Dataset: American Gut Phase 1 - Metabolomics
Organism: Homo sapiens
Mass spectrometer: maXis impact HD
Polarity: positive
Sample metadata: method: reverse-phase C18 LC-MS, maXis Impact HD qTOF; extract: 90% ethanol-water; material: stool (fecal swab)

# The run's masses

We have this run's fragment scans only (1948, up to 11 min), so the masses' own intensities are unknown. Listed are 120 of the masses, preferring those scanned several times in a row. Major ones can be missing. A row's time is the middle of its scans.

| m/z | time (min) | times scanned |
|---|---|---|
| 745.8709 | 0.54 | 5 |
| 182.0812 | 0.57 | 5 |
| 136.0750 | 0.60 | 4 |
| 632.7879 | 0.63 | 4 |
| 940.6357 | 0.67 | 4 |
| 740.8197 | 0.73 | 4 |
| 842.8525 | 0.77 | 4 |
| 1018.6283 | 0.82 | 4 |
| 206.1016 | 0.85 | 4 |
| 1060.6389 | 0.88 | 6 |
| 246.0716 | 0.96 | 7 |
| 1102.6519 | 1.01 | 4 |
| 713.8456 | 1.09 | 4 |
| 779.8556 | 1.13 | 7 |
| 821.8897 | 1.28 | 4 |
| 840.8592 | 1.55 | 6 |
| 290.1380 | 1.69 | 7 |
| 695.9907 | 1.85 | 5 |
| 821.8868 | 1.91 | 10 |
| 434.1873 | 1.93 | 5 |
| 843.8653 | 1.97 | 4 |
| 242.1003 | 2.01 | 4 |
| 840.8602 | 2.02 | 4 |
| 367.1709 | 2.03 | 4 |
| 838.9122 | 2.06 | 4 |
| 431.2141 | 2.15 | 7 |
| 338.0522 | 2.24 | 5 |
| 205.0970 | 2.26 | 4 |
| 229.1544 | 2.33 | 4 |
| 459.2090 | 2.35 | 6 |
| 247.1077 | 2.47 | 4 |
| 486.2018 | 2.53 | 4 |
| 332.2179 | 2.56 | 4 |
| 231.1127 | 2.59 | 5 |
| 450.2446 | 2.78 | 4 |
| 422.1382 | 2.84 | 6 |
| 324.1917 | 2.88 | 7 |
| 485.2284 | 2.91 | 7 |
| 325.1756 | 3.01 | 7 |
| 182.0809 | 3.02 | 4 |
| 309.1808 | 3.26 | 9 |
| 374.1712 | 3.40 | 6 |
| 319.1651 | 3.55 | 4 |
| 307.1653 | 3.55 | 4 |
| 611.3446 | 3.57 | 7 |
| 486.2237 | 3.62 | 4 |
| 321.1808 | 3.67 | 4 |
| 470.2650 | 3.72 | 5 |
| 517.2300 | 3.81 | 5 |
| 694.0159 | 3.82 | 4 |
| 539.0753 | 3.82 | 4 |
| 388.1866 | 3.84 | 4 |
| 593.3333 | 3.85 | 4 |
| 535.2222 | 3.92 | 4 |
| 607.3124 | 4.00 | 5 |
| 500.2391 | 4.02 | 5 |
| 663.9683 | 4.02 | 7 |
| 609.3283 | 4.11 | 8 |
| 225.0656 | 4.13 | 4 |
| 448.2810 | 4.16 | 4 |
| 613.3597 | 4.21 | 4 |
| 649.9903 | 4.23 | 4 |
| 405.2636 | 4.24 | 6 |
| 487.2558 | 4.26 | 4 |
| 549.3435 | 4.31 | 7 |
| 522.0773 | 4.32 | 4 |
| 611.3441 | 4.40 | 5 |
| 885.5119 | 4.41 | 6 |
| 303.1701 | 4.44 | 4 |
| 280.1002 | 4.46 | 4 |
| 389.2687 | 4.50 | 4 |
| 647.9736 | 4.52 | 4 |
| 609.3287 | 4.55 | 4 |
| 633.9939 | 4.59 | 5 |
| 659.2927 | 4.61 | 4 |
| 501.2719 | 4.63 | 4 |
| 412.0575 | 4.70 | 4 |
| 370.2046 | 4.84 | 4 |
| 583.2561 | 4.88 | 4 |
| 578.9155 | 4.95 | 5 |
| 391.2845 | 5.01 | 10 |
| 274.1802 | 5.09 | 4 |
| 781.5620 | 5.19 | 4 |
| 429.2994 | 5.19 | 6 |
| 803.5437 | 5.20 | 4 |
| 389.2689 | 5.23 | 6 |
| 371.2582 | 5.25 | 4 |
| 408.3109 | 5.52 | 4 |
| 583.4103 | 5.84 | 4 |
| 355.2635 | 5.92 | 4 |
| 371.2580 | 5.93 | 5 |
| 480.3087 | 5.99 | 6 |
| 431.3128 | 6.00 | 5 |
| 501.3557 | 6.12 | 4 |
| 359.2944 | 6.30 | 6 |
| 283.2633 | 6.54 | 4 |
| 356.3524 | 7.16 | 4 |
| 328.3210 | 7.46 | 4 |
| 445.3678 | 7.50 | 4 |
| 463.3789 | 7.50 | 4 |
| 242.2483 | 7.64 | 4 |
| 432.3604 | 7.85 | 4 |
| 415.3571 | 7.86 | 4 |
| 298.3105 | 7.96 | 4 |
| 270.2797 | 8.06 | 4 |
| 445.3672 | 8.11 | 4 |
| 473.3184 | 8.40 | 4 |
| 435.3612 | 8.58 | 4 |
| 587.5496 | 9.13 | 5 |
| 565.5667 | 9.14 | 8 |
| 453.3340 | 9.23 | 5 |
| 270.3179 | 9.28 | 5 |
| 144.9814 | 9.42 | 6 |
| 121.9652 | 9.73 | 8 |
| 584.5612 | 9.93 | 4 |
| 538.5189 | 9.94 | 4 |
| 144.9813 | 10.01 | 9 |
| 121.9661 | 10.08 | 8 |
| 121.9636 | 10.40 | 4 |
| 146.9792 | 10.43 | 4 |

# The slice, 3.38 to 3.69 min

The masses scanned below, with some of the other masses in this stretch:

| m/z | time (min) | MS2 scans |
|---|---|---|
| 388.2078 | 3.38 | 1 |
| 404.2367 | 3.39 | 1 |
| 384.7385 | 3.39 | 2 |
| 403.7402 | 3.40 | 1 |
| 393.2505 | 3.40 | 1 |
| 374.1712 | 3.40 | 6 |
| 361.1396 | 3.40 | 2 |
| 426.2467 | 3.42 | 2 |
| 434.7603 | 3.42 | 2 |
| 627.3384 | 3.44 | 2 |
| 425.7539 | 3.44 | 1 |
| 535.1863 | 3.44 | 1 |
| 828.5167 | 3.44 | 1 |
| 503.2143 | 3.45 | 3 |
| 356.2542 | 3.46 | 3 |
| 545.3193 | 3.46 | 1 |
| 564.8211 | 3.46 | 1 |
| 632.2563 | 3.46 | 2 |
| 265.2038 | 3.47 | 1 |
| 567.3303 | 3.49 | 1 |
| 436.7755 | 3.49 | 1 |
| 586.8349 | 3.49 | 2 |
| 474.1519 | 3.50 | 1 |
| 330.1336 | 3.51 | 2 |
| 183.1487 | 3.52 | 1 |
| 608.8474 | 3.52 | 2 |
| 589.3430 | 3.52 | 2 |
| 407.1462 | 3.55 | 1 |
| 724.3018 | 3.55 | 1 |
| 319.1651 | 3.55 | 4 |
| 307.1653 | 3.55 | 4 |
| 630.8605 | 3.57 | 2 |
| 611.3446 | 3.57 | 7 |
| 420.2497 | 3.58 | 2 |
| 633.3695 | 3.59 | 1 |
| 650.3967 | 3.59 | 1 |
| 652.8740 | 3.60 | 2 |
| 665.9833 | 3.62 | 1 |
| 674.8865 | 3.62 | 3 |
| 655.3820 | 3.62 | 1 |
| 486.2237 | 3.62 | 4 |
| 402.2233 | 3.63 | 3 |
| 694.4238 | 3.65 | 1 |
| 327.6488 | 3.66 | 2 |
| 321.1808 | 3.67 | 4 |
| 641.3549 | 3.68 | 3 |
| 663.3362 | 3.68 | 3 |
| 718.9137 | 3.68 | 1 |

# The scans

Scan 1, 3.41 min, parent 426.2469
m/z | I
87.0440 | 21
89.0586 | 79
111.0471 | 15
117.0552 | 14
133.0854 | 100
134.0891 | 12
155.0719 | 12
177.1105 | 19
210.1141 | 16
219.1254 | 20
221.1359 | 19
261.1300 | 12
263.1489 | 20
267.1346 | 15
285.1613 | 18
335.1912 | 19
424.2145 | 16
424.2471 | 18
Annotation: Fragments with one fitting formula: 133.0854 C6H13O3+, 87.0440 C4H7O2+. Often a marker: 133.0854 (polyethylene glycol unit); isomers are possible.

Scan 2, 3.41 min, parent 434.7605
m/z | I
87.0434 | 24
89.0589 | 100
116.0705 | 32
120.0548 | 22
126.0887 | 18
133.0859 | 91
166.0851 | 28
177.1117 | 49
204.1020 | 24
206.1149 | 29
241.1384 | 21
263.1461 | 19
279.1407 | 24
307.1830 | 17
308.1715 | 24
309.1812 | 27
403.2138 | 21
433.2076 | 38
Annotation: Fragments with one fitting formula: 133.0859 C6H13O3+, 120.0548 C6H6N3+, 116.0705 C5H10NO2+, 89.0589 C4H9O2+, 87.0434 C4H7O2+. Often a marker: 133.0859 (polyethylene glycol unit), 89.0589 (polyethylene glycol unit); isomers are possible.

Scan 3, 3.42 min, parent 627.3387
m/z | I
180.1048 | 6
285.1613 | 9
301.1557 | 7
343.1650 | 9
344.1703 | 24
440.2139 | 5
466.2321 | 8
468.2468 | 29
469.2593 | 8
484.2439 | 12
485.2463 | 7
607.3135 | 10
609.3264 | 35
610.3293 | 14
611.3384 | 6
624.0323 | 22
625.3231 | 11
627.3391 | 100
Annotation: Tentative composition C33H47N4O8+. Estimated probability 0.59.
Peak assignments: 627.3391 = C33H47N4O8+ precursor; 609.3264 = C33H45N4O7+ (H2O lost); 484.2439 = C26H34N3O6+; 468.2468 = C26H34N3O5+; 466.2321 = C26H32N3O5+; 440.2139 = C21H32N2O8+•; 344.1703 = C16H26NO7+; 343.1650 = C19H23N2O4+; 301.1557 = C20H19N3+•

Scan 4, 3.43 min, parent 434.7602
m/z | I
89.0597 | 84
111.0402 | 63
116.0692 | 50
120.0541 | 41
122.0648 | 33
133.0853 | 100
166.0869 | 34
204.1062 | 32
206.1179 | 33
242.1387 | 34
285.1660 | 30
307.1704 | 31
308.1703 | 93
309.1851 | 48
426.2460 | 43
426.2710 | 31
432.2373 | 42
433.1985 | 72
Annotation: Fragments with one fitting formula: 89.0597 C4H9O2+. Often a marker: 89.0597 (polyethylene glycol unit); isomers are possible.

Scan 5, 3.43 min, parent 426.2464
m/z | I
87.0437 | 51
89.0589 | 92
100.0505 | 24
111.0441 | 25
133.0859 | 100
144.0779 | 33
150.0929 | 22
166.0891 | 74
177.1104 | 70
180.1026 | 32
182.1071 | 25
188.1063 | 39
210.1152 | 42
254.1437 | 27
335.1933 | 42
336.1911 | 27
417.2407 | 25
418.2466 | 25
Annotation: Fragments with one fitting formula: 133.0859 C6H13O3+, 111.0441 C6H7O2+, 89.0589 C4H9O2+, 87.0437 C4H7O2+. Often a marker: 133.0859 (polyethylene glycol unit), 89.0589 (polyethylene glycol unit); isomers are possible.

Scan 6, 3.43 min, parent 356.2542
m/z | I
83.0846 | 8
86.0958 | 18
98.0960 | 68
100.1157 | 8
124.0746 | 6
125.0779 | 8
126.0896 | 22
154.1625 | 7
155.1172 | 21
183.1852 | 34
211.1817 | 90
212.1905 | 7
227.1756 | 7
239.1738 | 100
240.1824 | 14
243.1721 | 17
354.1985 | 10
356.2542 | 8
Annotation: Tentative composition C18H34N3O4+. Estimated probability 0.70.
Peak assignments: 356.2542 = C18H34N3O4+ precursor; 243.1721 = C15H21N3+•; 239.1738 = C13H23N2O2+; 227.1756 = C12H23N2O2+; 183.1852 = C11H23N2+; 155.1172 = C8H15N2O+; 124.0746 = C7H10NO+; 98.0960 = C6H12N+; 86.0958 = C5H12N+; 83.0846 = C6H11+

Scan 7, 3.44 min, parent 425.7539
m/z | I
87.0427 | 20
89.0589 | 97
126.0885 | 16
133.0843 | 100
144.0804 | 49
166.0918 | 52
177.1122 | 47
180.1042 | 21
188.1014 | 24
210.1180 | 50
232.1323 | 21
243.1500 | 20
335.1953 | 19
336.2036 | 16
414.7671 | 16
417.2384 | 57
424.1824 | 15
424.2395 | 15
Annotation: Fragments with one fitting formula: 144.0804 C10H10N+, 89.0589 C4H9O2+. Often a marker: 89.0589 (polyethylene glycol unit); isomers are possible.

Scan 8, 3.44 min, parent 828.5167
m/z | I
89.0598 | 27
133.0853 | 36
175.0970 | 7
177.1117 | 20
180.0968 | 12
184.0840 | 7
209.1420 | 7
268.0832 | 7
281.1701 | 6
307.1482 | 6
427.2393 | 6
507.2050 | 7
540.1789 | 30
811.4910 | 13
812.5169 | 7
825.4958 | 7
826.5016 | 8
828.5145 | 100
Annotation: [M+NH4]+ of C36H74O19, probably OCCOCCOCCOCCOCCOCCOCCOCCOCCOCCOCCOCCOCCOCCOCCOCCOCCOCCO.

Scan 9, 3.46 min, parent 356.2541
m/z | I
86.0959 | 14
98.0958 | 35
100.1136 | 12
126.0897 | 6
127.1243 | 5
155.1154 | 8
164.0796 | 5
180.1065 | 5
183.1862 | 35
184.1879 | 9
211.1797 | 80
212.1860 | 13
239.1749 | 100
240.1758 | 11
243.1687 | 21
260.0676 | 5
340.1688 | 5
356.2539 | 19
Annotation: Fragments with one fitting formula: 98.0958 C6H12N+, 86.0959 C5H12N+.

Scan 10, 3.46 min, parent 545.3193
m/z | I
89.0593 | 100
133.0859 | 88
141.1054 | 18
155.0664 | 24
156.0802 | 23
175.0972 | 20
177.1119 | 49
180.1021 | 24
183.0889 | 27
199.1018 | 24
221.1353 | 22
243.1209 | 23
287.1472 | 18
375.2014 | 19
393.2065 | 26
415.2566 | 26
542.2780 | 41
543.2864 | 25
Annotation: Fragments with one fitting formula: 156.0802 C11H10N+, 133.0859 C6H13O3+, 89.0593 C4H9O2+. Often a marker: 133.0859 (polyethylene glycol unit), 89.0593 (polyethylene glycol unit); isomers are possible.

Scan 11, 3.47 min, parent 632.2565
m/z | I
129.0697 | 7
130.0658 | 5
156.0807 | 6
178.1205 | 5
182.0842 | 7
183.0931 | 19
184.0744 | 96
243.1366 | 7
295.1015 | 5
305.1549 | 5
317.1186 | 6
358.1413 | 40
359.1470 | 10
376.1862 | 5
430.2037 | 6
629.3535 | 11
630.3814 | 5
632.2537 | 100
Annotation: Fragments with one fitting formula: 156.0807 C11H10N+, 129.0697 C10H9+.

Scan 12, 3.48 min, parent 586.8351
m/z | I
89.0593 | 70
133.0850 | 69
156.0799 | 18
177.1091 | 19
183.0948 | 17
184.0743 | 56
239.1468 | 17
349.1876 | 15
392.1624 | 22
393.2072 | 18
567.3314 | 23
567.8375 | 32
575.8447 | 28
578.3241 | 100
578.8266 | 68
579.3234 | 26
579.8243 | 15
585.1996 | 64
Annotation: Fragments with one fitting formula: 156.0799 C11H10N+, 89.0593 C4H9O2+. Often a marker: 89.0593 (polyethylene glycol unit); isomers are possible.

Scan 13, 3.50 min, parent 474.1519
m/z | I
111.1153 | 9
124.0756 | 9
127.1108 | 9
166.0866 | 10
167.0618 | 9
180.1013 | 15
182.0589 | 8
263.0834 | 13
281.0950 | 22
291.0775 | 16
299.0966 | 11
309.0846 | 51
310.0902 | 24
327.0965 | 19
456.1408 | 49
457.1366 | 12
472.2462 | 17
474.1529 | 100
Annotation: Precursor ion composition C20H21FN7O6+; no structure assigned.
Peak assignments: 474.1529 = C20H21FN7O6+ precursor; 456.1408 = C20H19FN7O5+ (H2O lost); 263.0834 = C16H10FN3+•; 180.1013 = C10H14NO2+; 167.0618 = C8H8FN2O+; 127.1108 = C8H15O+

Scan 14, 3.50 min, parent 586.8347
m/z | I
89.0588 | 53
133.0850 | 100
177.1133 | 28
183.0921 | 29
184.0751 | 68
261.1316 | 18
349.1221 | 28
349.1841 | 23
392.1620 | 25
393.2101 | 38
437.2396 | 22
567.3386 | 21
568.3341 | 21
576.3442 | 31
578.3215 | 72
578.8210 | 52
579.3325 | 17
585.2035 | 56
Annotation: Fragments with one fitting formula: 89.0588 C4H9O2+. Often a marker: 89.0588 (polyethylene glycol unit); isomers are possible.

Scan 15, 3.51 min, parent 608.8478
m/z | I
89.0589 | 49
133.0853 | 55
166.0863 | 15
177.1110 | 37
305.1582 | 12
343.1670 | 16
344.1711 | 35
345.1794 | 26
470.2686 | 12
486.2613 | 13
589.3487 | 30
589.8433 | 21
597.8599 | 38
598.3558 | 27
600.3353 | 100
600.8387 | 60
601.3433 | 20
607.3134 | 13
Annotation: Fragments with one fitting formula: 166.0863 C9H12NO2+, 89.0589 C4H9O2+. Often a marker: 89.0589 (polyethylene glycol unit); isomers are possible.

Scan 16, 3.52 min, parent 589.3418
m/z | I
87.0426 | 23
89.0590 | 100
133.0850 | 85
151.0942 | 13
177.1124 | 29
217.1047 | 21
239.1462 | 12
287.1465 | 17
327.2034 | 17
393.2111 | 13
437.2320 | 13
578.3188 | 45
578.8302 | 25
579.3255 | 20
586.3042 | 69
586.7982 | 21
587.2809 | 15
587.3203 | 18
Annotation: Tentative composition C26H53O14+. A better scan would help confirm this.

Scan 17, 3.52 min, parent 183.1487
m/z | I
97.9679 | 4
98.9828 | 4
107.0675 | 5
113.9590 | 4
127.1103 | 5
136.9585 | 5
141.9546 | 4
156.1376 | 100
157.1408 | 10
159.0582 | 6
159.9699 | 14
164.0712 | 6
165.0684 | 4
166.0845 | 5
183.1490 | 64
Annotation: Ion C10H19N2O+, likely [M+H]+ of C10H18N2O; structure open. A better scan would help confirm this. Estimated probability 0.80.
Peak assignments: 183.1490 = C10H19N2O+ precursor; 156.1376 = C9H18NO+ (HCN lost)

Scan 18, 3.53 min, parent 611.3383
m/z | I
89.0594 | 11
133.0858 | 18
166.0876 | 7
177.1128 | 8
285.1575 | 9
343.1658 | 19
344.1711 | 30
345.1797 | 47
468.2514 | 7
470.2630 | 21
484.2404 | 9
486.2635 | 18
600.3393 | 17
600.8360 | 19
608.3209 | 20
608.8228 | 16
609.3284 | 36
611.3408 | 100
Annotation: Fragments with one fitting formula: 133.0858 C6H13O3+, 89.0594 C4H9O2+. Often a marker: 133.0858 (polyethylene glycol unit), 89.0594 (polyethylene glycol unit); isomers are possible.

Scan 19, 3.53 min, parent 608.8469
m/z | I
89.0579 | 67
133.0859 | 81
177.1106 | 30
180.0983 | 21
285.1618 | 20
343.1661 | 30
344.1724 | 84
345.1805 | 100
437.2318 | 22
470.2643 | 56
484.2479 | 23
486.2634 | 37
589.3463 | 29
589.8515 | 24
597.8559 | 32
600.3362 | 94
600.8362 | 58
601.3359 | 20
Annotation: Fragments with one fitting formula: 133.0859 C6H13O3+. Often a marker: 133.0859 (polyethylene glycol unit); isomers are possible.

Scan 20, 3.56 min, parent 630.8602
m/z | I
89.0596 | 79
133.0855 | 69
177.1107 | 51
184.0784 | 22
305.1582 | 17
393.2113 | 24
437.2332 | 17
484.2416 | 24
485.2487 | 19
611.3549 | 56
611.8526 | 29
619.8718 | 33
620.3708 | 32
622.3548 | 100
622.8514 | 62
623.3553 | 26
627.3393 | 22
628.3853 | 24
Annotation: Fragments with one fitting formula: 133.0855 C6H13O3+, 89.0596 C4H9O2+. Often a marker: 133.0855 (polyethylene glycol unit), 89.0596 (polyethylene glycol unit); isomers are possible.

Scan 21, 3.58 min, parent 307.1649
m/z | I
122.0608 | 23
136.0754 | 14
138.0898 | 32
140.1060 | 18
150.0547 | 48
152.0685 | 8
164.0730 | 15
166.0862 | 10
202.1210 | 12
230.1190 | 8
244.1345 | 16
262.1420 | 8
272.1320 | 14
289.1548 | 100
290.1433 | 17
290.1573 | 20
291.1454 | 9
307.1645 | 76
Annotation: Tentative composition C16H23N2O4+. A better scan would help confirm this. Estimated probability 0.81.
Peak assignments: 307.1645 = C16H23N2O4+ precursor; 289.1548 = C16H21N2O3+ (H2O lost); 262.1420 = C15H20NO3+ (CH3NO lost); 166.0862 = C9H12NO2+; 150.0547 = C8H8NO2+; 140.1060 = C8H14NO+; 136.0754 = C8H10NO+

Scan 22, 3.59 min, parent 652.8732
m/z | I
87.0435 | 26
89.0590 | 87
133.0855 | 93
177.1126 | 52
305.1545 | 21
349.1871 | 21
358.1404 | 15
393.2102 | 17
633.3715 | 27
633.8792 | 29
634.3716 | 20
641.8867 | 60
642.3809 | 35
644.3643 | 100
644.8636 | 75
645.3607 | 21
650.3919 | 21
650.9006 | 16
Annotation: Fragments with one fitting formula: 133.0855 C6H13O3+, 89.0590 C4H9O2+, 87.0435 C4H7O2+. Often a marker: 133.0855 (polyethylene glycol unit), 89.0590 (polyethylene glycol unit); isomers are possible.

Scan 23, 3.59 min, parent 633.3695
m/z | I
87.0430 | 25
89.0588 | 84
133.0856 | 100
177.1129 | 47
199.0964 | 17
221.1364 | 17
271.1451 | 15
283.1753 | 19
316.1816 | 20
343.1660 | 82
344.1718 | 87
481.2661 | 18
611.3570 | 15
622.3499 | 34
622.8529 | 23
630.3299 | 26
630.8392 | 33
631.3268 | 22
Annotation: Tentative composition C28H57O15+. A better scan would help confirm this.

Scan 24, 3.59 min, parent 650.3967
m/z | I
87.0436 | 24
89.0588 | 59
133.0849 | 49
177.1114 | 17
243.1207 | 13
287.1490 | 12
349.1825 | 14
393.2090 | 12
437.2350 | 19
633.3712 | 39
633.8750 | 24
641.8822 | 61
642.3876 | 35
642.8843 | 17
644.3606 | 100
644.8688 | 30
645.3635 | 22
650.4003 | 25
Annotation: Tentative composition C28H60NO15+. A better scan would help confirm this. Some main peaks are unassigned, so the spectrum may be mixed.

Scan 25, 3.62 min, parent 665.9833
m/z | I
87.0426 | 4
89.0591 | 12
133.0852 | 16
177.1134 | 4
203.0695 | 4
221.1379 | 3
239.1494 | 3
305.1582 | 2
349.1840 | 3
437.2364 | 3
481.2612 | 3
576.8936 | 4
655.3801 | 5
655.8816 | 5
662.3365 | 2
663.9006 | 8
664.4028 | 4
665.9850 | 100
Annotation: Fragments with one fitting formula: 89.0591 C4H9O2+. Often a marker: 89.0591 (polyethylene glycol unit); isomers are possible.

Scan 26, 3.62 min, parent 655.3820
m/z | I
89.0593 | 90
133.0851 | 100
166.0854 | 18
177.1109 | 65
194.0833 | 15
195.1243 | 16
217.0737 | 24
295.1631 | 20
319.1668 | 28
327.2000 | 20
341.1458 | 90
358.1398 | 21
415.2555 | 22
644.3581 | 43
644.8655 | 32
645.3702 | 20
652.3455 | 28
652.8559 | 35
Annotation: Fragments with one fitting formula: 89.0593 C4H9O2+. Often a marker: 89.0593 (polyethylene glycol unit); isomers are possible.

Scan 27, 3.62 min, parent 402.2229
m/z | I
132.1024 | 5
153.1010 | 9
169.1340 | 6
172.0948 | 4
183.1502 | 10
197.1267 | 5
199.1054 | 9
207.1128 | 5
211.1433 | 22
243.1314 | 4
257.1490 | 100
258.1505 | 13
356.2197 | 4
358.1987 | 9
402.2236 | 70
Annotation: Ion C18H32N3O7+, likely [M+H]+ of C18H31N3O7; structure open. Estimated probability 0.82. Class: Carboxylic acids and derivatives.
Peak assignments: 402.2236 = C18H32N3O7+ precursor; 257.1490 = C12H21N2O4+; 211.1433 = C11H19N2O2+; 207.1128 = C11H15N2O2+; 169.1340 = C9H17N2O+; 153.1010 = C8H13N2O+; 132.1024 = C6H14NO2+

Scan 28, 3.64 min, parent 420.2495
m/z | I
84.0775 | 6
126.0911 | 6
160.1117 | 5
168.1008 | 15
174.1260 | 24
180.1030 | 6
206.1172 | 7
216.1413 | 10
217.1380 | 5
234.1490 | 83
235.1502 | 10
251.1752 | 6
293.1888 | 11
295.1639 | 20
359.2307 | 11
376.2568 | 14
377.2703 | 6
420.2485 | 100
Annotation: Tentative composition C22H34N3O5+. Estimated probability 0.76.
Peak assignments: 420.2485 = C22H34N3O5+ precursor; 376.2568 = C21H34N3O3+ (CO2 lost); 359.2307 = C21H31N2O3+ (CH3NO2 lost); 295.1639 = C15H23N2O4+; 293.1888 = C21H25O+; 251.1752 = C14H23N2O2+; 234.1490 = C14H20NO2+; 206.1172 = C12H16NO2+; 168.1008 = C9H14NO2+; 160.1117 = C11H14N+; 126.0911 = C7H12NO+

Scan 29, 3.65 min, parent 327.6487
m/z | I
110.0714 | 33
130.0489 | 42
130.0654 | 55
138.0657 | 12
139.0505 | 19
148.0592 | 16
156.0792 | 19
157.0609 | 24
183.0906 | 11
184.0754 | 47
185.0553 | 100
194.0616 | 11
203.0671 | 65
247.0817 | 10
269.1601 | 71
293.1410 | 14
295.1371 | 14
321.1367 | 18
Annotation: Unknown.

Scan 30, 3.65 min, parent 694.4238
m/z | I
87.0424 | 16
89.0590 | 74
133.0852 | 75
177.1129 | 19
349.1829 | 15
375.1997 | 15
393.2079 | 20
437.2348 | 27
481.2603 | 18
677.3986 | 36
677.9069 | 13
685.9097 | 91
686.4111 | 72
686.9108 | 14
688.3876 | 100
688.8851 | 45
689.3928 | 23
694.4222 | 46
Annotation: Fragments with one fitting formula: 89.0590 C4H9O2+. Often a marker: 89.0590 (polyethylene glycol unit); isomers are possible.

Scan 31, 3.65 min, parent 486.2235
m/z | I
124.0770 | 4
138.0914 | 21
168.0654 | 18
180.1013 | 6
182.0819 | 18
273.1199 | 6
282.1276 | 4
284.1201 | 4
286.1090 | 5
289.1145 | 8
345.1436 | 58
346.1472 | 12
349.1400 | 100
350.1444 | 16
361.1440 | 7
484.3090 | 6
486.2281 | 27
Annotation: Fragments with one fitting formula: 168.0654 C8H10NO3+, 138.0914 C8H12NO+.

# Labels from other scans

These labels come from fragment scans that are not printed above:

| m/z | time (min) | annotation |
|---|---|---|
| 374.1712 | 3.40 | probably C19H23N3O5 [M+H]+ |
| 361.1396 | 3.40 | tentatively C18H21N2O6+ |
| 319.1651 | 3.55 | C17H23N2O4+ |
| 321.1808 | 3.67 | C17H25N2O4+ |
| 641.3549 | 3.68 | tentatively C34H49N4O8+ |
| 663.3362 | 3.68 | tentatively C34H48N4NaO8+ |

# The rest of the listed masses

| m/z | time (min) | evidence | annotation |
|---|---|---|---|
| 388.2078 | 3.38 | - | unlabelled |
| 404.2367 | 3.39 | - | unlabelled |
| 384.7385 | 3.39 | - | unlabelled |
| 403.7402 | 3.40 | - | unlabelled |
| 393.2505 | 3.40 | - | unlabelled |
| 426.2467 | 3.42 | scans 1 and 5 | unlabelled |
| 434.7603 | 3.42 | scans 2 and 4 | unlabelled |
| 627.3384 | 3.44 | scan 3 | tentatively C33H47N4O8+ |
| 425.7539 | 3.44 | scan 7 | unlabelled |
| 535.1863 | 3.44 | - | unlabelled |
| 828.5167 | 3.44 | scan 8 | likely OCCOCCOCCOCCOCCOCCOCCOCCOCCOCCOCCOCCOCCOCCOCCOCCOCCOCCO, C36H74O19 [M+NH4]+, usually a lab contaminant |
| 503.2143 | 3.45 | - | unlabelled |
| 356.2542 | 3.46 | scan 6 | tentatively C18H34N3O4+ |
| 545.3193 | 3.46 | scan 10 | unlabelled |
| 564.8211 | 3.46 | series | probably a PEG-type polymer or detergent, in a series 44.026 Da apart in neutral mass |
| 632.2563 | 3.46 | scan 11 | unlabelled |
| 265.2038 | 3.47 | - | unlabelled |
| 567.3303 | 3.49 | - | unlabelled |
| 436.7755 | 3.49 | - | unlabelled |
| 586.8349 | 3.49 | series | probably a PEG-type polymer or detergent, in a series 44.026 Da apart in neutral mass |
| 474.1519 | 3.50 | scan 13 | C20H21FN7O6+ |
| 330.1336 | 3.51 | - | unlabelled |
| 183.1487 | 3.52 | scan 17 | probably C10H18N2O [M+H]+ |
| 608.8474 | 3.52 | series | probably a PEG-type polymer or detergent, in a series 44.026 Da apart in neutral mass |
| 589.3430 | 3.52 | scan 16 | tentatively C26H53O14+ |
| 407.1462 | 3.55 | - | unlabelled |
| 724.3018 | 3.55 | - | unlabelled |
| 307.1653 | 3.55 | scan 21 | tentatively C16H23N2O4+ |
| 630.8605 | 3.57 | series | probably a PEG-type polymer or detergent, in a series 44.026 Da apart in neutral mass |
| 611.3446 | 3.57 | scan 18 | unlabelled |
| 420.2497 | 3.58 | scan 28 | tentatively C22H34N3O5+ |
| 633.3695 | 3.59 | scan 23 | tentatively C28H57O15+ |
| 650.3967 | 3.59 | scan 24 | tentatively C28H60NO15+ (the spectrum may be mixed), in a PEG-type series, so probably a contaminant |
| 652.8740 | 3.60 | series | probably a PEG-type polymer or detergent, in a series 44.026 Da apart in neutral mass |
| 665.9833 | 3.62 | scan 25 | unlabelled |
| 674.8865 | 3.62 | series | probably a PEG-type polymer or detergent, in a series 44.026 Da apart in neutral mass |
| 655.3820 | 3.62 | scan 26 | unlabelled |
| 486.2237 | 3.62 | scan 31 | unlabelled |
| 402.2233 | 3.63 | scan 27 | probably C18H31N3O7 [M+H]+ |
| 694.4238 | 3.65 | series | probably a PEG-type polymer or detergent, in a series 44.026 Da apart in neutral mass |
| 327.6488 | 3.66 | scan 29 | unlabelled |
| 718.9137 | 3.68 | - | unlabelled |